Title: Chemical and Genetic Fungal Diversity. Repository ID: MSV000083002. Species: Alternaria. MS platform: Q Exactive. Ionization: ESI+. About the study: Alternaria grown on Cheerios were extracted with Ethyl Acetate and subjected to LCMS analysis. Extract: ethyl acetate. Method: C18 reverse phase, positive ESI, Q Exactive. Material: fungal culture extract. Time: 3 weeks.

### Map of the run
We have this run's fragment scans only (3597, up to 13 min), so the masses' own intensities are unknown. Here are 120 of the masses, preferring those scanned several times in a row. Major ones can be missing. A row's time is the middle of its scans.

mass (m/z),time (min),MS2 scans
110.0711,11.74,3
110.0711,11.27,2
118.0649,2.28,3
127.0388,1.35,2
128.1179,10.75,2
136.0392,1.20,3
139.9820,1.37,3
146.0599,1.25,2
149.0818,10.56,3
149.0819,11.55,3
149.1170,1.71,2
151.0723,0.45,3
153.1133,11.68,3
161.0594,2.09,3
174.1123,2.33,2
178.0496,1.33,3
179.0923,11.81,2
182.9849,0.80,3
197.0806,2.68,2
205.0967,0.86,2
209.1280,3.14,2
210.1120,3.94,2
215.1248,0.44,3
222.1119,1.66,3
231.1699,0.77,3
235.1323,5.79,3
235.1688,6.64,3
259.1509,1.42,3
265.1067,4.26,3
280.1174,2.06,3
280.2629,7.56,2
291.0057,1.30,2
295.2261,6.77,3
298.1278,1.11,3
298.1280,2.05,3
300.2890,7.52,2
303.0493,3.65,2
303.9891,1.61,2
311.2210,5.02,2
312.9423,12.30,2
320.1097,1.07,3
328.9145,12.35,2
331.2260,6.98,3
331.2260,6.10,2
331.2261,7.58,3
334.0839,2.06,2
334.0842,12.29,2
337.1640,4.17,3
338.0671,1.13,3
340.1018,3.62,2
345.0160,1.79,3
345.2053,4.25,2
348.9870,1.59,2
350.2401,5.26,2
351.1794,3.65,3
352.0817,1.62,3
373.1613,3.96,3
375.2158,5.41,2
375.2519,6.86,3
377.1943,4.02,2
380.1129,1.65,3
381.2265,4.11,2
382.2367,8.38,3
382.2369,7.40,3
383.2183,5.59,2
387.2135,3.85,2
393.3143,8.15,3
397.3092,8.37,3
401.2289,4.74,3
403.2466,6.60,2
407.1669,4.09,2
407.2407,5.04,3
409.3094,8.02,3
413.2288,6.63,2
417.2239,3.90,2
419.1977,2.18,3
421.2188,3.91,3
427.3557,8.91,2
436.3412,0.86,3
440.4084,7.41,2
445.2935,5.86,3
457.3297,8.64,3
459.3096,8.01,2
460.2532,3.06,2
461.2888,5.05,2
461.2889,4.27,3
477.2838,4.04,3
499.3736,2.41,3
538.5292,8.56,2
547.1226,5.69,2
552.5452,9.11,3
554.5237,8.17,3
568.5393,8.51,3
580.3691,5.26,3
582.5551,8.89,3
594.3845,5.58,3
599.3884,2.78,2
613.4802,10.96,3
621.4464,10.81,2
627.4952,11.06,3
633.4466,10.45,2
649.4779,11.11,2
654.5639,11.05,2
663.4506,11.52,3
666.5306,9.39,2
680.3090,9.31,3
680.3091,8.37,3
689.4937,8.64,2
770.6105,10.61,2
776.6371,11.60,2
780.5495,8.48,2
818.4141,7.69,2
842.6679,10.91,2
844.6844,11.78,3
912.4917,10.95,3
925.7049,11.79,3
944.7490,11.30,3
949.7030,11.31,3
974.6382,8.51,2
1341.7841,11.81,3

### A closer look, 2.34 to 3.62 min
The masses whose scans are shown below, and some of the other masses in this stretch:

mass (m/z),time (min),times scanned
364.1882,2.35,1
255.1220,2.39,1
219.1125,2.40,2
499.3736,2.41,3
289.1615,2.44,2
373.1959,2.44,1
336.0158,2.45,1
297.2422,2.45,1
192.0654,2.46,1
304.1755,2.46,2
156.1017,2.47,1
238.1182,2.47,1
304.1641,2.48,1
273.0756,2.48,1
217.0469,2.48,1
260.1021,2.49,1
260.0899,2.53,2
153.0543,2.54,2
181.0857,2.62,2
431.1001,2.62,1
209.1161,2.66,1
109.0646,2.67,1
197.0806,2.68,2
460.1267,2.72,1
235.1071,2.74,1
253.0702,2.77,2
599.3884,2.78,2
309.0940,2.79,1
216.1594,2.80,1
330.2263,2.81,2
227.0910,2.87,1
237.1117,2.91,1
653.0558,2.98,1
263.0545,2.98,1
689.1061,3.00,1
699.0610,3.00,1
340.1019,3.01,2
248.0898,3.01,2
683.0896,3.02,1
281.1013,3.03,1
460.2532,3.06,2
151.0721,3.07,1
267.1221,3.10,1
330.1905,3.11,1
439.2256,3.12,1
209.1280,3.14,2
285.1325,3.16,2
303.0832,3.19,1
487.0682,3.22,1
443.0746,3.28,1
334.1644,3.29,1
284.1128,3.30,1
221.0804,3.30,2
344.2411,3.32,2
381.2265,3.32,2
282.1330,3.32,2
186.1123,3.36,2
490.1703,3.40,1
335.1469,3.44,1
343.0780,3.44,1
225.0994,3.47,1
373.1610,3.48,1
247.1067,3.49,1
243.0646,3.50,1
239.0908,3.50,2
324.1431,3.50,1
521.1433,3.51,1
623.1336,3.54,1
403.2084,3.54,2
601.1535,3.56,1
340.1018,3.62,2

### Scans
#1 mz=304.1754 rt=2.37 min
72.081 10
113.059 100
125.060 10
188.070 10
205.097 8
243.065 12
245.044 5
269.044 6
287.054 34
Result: [M+NH4]+ of C14H22O6; best candidate, uncertain: C=C(C)C(=O)OCCOCCOCCOC(=O)C(=C)C. Class: Carboxylic acids and derivatives.
Peaks: 188.070 = C11H10NO2+ | 125.060 = C7H9O2+ | 113.059 = C6H9O2+
Chance of each structure for C14H22O6 [M+NH4]+: C=C(C)C(=O)OCCOCCOCCOC(=O)C(=C)C: 0.62 | other: 0.38

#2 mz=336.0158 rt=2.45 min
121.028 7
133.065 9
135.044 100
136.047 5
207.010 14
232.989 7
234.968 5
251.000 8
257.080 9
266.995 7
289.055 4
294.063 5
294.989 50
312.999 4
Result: Reads as calcium adduct ion (CaC10H15NO7Cl+).

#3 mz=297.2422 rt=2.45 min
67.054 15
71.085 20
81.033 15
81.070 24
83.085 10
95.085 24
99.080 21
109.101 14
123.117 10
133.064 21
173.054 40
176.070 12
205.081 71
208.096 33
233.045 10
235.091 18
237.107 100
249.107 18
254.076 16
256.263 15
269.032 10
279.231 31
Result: Ion formula C18H33O3+; adduct and structure open. Much of the strong signal is not assigned to this ion.

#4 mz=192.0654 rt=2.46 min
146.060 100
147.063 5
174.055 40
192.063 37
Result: [M+H]+ of C10H9NO3, probably (2-oxo-2,3-dihydro-1H-indol-3-yl)acetic acid, O=C(O)CC1C(O)=Nc2ccccc21. Class: Indoles and derivatives.
Peaks: 192.063 = C10H10NO3+ precursor | 174.055 = C10H8NO2+ (loss of H2O) | 146.060 = C9H8NO+ (loss of CH2O2)
Chance of each structure for C10H9NO3 [M+H]+: (2-oxo-2,3-dihydro-1H-indol-3-yl)acetic acid, O=C(O)CC1C(O)=Nc2ccccc21: 0.77 | 4-hydroxy-1,2-dihydroquinoline-2-carboxylic acid, O=C(O)C1C=C(O)c2ccccc2N1: 0.03 | other: 0.20

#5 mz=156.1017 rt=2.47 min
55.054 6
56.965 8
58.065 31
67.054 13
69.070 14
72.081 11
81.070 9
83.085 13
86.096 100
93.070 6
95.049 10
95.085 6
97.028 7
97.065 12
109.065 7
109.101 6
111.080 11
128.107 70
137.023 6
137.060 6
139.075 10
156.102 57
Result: Tentatively Bemegride, CCC1(C)CC(=O)NC(=O)C1 or a related isomer (C8H13NO2, [M+H]+).
Peaks: 156.102 = C8H14NO2+ precursor | 139.075 = C8H11O2+ (loss of NH3) | 128.107 = C7H14NO+ (loss of CO) | 111.080 = C7H11O+ (loss of CH3NO) | 109.065 = C7H9O+ (loss of CH5NO) | 97.065 = C6H9O+ (loss of C2H5NO) | 97.028 = C5H5O2+ (loss of C3H9N) | 95.085 = C7H11+ (loss of CH3NO2) | 95.049 = C6H7O+ (loss of C2H7NO) | 93.070 = C7H9+ (loss of CH5NO2) | 86.096 = C5H12N+ (loss of C3H2O2) | 83.085 = C6H11+ (loss of C2H3NO2) | 81.070 = C6H9+ (loss of C2H5NO2) | 72.081 = C4H10N+ (loss of C4H4O2) | 69.070 = C5H9+ (loss of C3H5NO2) | 67.054 = C5H7+ (loss of C3H7NO2) | 58.065 = C3H8N+ (loss of C5H6O2) | 55.054 = C4H7+
Chance of each structure for C8H13NO2 [M+H]+: Bemegride, CCC1(C)CC(=O)NC(=O)C1: 0.35 | 3,3-diethylpyrrolidine-2,5-dione, CCC1(CC)CC(=O)NC1=O: 0.05 | other: 0.60

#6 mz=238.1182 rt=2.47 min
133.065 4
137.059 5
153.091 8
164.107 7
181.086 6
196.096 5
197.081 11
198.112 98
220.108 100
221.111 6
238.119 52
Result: Best ion formula, uncertain: C11H16N3O3+. A better scan would help confirm this.
Peaks: 238.119 = C11H16N3O3+ precursor | 220.108 = C11H14N3O2+ (loss of H2O) | 198.112 = C10H16NO3+ (loss of CN2) | 196.096 = C10H14NO3+ (loss of CH2N2) | 181.086 = C10H13O3+ (loss of CH3N3) | 164.107 = C10H14NO+ (loss of CH2N2O2) | 153.091 = C9H13O2+ (loss of C2H3N3O) | 137.059 = C8H9O2+ | 133.065 = C9H9O+

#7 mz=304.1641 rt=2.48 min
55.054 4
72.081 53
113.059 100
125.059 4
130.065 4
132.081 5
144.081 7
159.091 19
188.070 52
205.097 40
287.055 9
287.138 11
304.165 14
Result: Likely Val-trp, CC(C)C(N)C(=O)NC(Cc1c[nH]c2ccccc12)C(=O)O or a close isomer (C16H21N3O3, [M+H]+). Class: Carboxylic acids and derivatives.
Peaks: 304.165 = C16H22N3O3+ precursor | 287.138 = C16H19N2O3+ (loss of NH3) | 205.097 = C11H13N2O2+ (loss of C5H9NO) | 188.070 = C11H10NO2+ | 159.091 = C10H11N2+ | 144.081 = C10H10N+ | 132.081 = C9H10N+ | 130.065 = C9H8N+ | 125.059 = C7H9O2+ | 113.059 = C6H9O2+ | 72.081 = C4H10N+ | 55.054 = C4H7+

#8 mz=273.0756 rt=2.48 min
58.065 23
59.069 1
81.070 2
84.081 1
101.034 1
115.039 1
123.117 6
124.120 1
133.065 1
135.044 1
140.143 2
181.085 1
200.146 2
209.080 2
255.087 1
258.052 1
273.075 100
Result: Best ion formula, uncertain: C15H13O5+.

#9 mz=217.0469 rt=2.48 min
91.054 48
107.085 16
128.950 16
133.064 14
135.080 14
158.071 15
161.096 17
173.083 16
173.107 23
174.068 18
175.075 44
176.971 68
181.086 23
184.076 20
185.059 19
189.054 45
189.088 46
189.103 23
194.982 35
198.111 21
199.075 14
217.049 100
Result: Best ion formula, uncertain: C12H9O4+.

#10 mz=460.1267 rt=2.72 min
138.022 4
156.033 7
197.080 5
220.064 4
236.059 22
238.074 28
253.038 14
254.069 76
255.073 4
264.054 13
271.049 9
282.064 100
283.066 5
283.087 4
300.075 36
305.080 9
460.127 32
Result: Formula only (level 4): ion C18H16F2N9O4+; adduct uncertain.
Peaks: 460.127 = C18H16F2N9O4+ precursor | 305.080 = C9H11F2N6O4+ | 300.075 = C11H7FN9O+ | 282.064 = C11H5FN9+ | 264.054 = C7H8F2N5O4+ | 238.074 = C6H10F2N5O3+ | 236.059 = C6H8F2N5O3+ | 220.064 = C6H8F2N5O2+ | 197.080 = C10H13O4+

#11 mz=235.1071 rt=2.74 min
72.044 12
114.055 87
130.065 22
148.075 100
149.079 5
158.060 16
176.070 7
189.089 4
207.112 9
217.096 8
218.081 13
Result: Ion formula C12H15N2O3+; adduct and structure open. Class: Organooxygen compounds.
Peaks: 218.081 = C12H12NO3+ (loss of NH3) | 217.096 = C12H13N2O2+ (loss of H2O) | 207.112 = C11H15N2O2+ (loss of CO) | 176.070 = C10H10NO2+ (loss of C2H5NO) | 158.060 = C10H8NO+ (loss of C2H7NO2) | 148.075 = C9H10NO+ (loss of C3H5NO2) | 130.065 = C9H8N+ | 114.055 = C5H8NO2+ | 72.044 = C3H6NO+

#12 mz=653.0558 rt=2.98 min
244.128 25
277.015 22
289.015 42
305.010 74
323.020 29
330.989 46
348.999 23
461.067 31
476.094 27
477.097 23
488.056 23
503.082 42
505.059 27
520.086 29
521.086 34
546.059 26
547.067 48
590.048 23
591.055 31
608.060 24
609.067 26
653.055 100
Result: Precursor loses CO2 to 609.067.

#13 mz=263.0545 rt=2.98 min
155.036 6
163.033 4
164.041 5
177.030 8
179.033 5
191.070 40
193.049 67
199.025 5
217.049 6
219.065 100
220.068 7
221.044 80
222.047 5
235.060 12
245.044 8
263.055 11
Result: Ion formula C13H11O6+; adduct and structure open.
Peaks: 263.055 = C13H11O6+ precursor | 245.044 = C13H9O5+ (loss of H2O) | 235.060 = C12H11O5+ (loss of CO) | 221.044 = C11H9O5+ (loss of C2H2O) | 219.065 = C12H11O4+ (loss of CO2) | 217.049 = C12H9O4+ (loss of CH2O2) | 193.049 = C10H9O4+ (loss of C3H2O2) | 191.070 = C11H11O3+ (loss of C2O3) | 179.033 = C9H7O4+ (loss of C4H4O2)

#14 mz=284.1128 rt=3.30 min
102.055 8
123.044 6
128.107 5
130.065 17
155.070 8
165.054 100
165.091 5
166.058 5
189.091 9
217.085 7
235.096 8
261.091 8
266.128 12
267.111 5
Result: Ion C13H18NO6+, likely [M+H]+ of C13H17NO6; structure open.
Peaks: 189.091 = C12H13O2+ (loss of CH5NO4) | 165.091 = C10H13O2+ | 165.054 = C9H9O3+ | 155.070 = C8H11O3+ | 130.065 = C9H8N+ | 128.107 = C7H14NO+ | 123.044 = C7H7O2+ | 102.055 = C4H8NO2+
Chance of each structure for C13H17NO6 [M+H]+: 2-[(3,5-dimethoxybenzoyl)amino]-3-hydroxybutanoic acid, COc1cc(OC)cc(C(=O)NC(C(=O)O)C(C)O)c1 (in silico): 0.07 | 2-[(3,4-dimethoxybenzoyl)amino]-3-hydroxybutanoic acid, COc1ccc(C(=O)NC(C(=O)O)C(C)O)cc1OC: 0.07 | other: 0.86

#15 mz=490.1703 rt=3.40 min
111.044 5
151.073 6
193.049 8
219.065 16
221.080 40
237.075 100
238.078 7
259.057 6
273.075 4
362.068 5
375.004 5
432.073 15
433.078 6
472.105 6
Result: Best ion formula, uncertain: C24H28NO10+.
Peaks: 273.075 = C15H13O5+ | 237.075 = C12H13O5+ | 221.080 = C12H13O4+ | 219.065 = C12H11O4+ | 193.049 = C10H9O4+ | 111.044 = C6H7O2+

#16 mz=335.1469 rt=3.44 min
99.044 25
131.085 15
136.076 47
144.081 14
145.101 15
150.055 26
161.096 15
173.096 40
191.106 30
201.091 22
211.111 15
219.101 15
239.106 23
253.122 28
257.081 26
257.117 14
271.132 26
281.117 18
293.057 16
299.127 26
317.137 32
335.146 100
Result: Best ion formula, uncertain: C18H23O6+. A better scan would help confirm this.
Peaks: 335.146 = C18H23O6+ precursor | 317.137 = C18H21O5+ (loss of H2O) | 299.127 = C18H19O4+ (loss of 2 H2O) | 281.117 = C18H17O3+ (loss of 3 H2O) | 271.132 = C17H19O3+ (loss of CH2O2 + H2O) | 257.117 = C16H17O3+ (loss of C2H6O3) | 257.081 = C15H13O4+ | 253.122 = C17H17O2+ | 239.106 = C16H15O2+ | 219.101 = C13H15O3+ | 211.111 = C15H15O+ | 201.091 = C13H13O2+ | 191.106 = C12H15O2+ | 173.096 = C12H13O+ | 161.096 = C11H13O+ | 145.101 = C11H13+ | 131.085 = C10H11+ | 99.044 = C5H7O2+

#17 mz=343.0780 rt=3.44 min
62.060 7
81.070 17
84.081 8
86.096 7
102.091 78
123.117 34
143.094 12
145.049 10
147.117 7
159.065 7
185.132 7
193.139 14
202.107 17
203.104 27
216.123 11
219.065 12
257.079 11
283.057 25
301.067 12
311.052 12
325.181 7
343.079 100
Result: Precursor loses CH4O to 311.052, C2H2O to 301.067, C2H4O2 to 283.057, C3H2O3 to 257.079. Small ions: 159.065 C7H11O4+, 145.049 C6H9O4+, 123.117 C9H15+, 102.091 C5H12NO+, 86.096 C5H12N+, 84.081 C5H10N+, 81.070 C6H9+, 62.060 C2H8NO+.

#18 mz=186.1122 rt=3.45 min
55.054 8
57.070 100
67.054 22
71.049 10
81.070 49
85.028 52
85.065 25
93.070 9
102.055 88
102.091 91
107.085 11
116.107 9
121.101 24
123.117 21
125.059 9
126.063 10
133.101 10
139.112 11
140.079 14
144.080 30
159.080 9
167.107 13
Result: Ion C9H16NO3+, likely [M+H]+ of C9H15NO3; structure open.
Peaks: 125.059 = C7H9O2+ (loss of C2H7NO) | 116.107 = C6H14NO+ (loss of C3H2O2) | 107.085 = C8H11+ (loss of CH5NO3) | 102.091 = C5H12NO+ (loss of C4H4O2) | 102.055 = C4H8NO2+ (loss of C5H8O) | 93.070 = C7H9+ (loss of C2H7NO3) | 85.065 = C5H9O+ | 85.028 = C4H5O2+ | 81.070 = C6H9+ | 71.049 = C4H7O+ | 67.054 = C5H7+ | 57.070 = C4H9+ | 55.054 = C4H7+
Chance of each structure for C9H15NO3 [M+H]+: CC(=O)CC(=O)NC(=O)CC(C)C (in silico): 0.07 | 2-methyl-N-(3-oxobutanoyl)butanamide, CCC(C)C(=O)NC(=O)CC(C)=O: 0.06 | N-(3-oxobutanoyl)pentanamide, CCCCC(=O)NC(=O)CC(C)=O: 0.04 | other: 0.83

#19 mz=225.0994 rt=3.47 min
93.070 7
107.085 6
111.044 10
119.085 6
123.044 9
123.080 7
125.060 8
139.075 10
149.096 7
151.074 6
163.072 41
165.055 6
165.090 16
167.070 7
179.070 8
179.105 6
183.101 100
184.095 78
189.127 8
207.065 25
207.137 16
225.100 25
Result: Small ions: 167.070 C9H11O3+, 149.096 C10H13O+, 123.080 C8H11O+, 119.085 C9H11+, 107.085 C8H11+, 93.070 C7H9+.

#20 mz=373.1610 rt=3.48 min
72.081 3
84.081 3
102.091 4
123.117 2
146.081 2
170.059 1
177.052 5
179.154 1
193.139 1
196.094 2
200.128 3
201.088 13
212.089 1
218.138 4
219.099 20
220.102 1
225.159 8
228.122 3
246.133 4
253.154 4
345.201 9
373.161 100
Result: Small ions: 146.081 C6H12NO3+, 123.117 C9H15+, 102.091 C5H12NO+, 84.081 C5H10N+, 72.081 C4H10N+.

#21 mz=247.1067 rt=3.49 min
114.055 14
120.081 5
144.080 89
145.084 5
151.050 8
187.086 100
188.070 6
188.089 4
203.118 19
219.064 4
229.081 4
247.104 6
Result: Ion C13H15N2O3+, likely [M+H]+ of C13H14N2O3; structure open.
Peaks: 203.118 = C12H15N2O+ (loss of CO2) | 188.070 = C11H10NO2+ (loss of C2H5NO) | 187.086 = C11H11N2O+ (loss of C2H4O2) | 151.050 = C7H7N2O2+ (loss of C6H8O) | 144.080 = C10H10N+ | 120.081 = C8H10N+ | 114.055 = C5H8NO2+

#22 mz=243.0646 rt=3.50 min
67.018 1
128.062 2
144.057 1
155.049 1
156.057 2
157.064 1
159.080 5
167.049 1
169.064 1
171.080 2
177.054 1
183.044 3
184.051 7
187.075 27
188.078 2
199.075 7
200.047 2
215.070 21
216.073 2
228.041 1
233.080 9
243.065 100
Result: Ion C14H11O4+, likely [M+H]+ of C14H10O4; structure open.
Peaks: 243.065 = C14H11O4+ precursor | 215.070 = C13H11O3+ (loss of CO) | 199.075 = C13H11O2+ (loss of CO2) | 187.075 = C12H11O2+ (loss of C2O2) | 184.051 = C12H8O2+• | 183.044 = C12H7O2+ (loss of C2H4O2) | 177.054 = C10H9O3+ (loss of C4H2O) | 171.080 = C12H11O+ (loss of C2O3) | 169.064 = C12H9O+ (loss of C2H2O3) | 167.049 = C12H7O+ (loss of C2H4O3) | 159.080 = C11H11O+ (loss of C3O3) | 157.064 = C11H9O+ (loss of C3H2O3) | 155.049 = C11H7O+ (loss of C3H4O3) | 67.018 = C4H3O+

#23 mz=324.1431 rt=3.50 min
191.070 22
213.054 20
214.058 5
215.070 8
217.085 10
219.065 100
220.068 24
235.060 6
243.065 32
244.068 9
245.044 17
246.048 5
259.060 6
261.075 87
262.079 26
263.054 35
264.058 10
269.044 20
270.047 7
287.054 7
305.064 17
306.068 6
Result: Best ion formula, uncertain: C16H22NO6+.
Peaks: 261.075 = C14H13O5+ | 243.065 = C14H11O4+ | 235.060 = C12H11O5+ (loss of C4H11NO) | 219.065 = C12H11O4+ | 217.085 = C13H13O3+ | 215.070 = C13H11O3+ | 213.054 = C13H9O3+ | 191.070 = C11H11O3+

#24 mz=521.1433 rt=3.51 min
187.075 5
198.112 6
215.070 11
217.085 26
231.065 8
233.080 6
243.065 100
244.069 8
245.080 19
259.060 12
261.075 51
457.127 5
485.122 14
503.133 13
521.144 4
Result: Best ion formula, uncertain: C28H25O10+.
Peaks: 521.144 = C28H25O10+ precursor | 503.133 = C28H23O9+ (loss of H2O) | 485.122 = C28H21O8+ (loss of 2 H2O) | 457.127 = C27H21O7+ (loss of CH2O2 + H2O) | 261.075 = C14H13O5+ | 259.060 = C14H11O5+ | 245.080 = C14H13O4+ | 243.065 = C14H11O4+ | 233.080 = C13H13O4+ | 231.065 = C13H11O4+ | 217.085 = C13H13O3+ | 215.070 = C13H11O3+ | 187.075 = C12H11O2+

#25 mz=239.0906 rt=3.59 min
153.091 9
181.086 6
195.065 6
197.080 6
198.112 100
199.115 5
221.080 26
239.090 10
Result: Ion C12H15O5+, likely [M+H]+ of C12H14O5; structure open. Much of the strong signal is not assigned to this ion.

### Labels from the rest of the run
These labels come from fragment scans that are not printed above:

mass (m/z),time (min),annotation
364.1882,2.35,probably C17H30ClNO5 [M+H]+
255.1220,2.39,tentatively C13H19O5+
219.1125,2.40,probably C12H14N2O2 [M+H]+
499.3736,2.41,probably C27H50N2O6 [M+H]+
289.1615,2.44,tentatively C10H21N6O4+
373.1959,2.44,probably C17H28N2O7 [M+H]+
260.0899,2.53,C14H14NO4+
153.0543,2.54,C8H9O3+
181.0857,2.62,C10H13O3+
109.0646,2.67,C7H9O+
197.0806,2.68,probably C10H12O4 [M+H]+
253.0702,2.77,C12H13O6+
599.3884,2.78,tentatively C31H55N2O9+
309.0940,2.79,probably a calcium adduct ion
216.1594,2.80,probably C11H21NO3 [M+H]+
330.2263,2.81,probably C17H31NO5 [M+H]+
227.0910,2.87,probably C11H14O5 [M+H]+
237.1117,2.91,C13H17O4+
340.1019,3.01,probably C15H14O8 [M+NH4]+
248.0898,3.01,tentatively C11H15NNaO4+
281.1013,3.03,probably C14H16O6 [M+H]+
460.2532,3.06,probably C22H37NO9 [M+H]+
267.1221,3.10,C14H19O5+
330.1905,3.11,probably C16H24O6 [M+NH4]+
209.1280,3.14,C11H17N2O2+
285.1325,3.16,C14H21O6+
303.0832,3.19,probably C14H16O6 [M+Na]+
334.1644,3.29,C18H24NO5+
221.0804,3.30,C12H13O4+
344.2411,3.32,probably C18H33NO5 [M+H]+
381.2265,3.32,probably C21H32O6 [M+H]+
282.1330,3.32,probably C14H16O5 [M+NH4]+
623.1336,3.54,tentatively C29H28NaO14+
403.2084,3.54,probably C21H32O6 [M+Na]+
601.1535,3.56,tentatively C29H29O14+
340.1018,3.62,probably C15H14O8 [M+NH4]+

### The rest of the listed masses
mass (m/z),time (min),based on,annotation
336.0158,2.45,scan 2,probably a calcium adduct ion
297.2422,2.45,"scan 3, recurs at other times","probably C18H33O3+ (the spectrum may be mixed) (perhaps background, or a peak's tail)"
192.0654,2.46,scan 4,"likely (2-oxo-2,3-dihydro-1H-indol-3-yl)acetic acid, C10H9NO3 [M+H]+"
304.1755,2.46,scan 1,"tentatively C=C(C)C(=O)OCCOCCOCCOC(=O)C(=C)C, C14H22O6 [M+NH4]+, usually a lab contaminant"
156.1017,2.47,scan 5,"tentatively Bemegride or an isomer, C8H13NO2 [M+H]+"
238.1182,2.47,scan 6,tentatively C11H16N3O3+
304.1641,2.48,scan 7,"likely Val-trp or an isomer, C16H21N3O3 [M+H]+"
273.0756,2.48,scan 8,tentatively C15H13O5+
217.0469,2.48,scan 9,tentatively C12H9O4+
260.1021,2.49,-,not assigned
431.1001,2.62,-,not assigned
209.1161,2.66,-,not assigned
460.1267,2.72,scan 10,C18H16F2N9O4+
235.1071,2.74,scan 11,C12H15N2O3+
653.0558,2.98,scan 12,not assigned
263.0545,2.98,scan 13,C13H11O6+
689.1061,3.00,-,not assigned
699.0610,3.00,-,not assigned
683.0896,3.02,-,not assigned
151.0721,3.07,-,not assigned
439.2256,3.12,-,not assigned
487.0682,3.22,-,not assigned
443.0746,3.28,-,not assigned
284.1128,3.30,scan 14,probably C13H17NO6 [M+H]+
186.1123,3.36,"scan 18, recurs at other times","probably C9H15NO3 [M+H]+ (perhaps background, or a peak's tail)"
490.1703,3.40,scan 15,tentatively C24H28NO10+
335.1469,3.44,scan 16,tentatively C18H23O6+
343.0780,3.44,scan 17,not assigned
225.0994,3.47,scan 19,not assigned
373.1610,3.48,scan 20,not assigned
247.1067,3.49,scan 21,probably C13H14N2O3 [M+H]+
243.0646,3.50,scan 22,probably C14H10O4 [M+H]+
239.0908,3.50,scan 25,probably C12H14O5 [M+H]+ (the spectrum may be mixed)
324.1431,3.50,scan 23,tentatively C16H22NO6+
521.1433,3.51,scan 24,tentatively C28H25O10+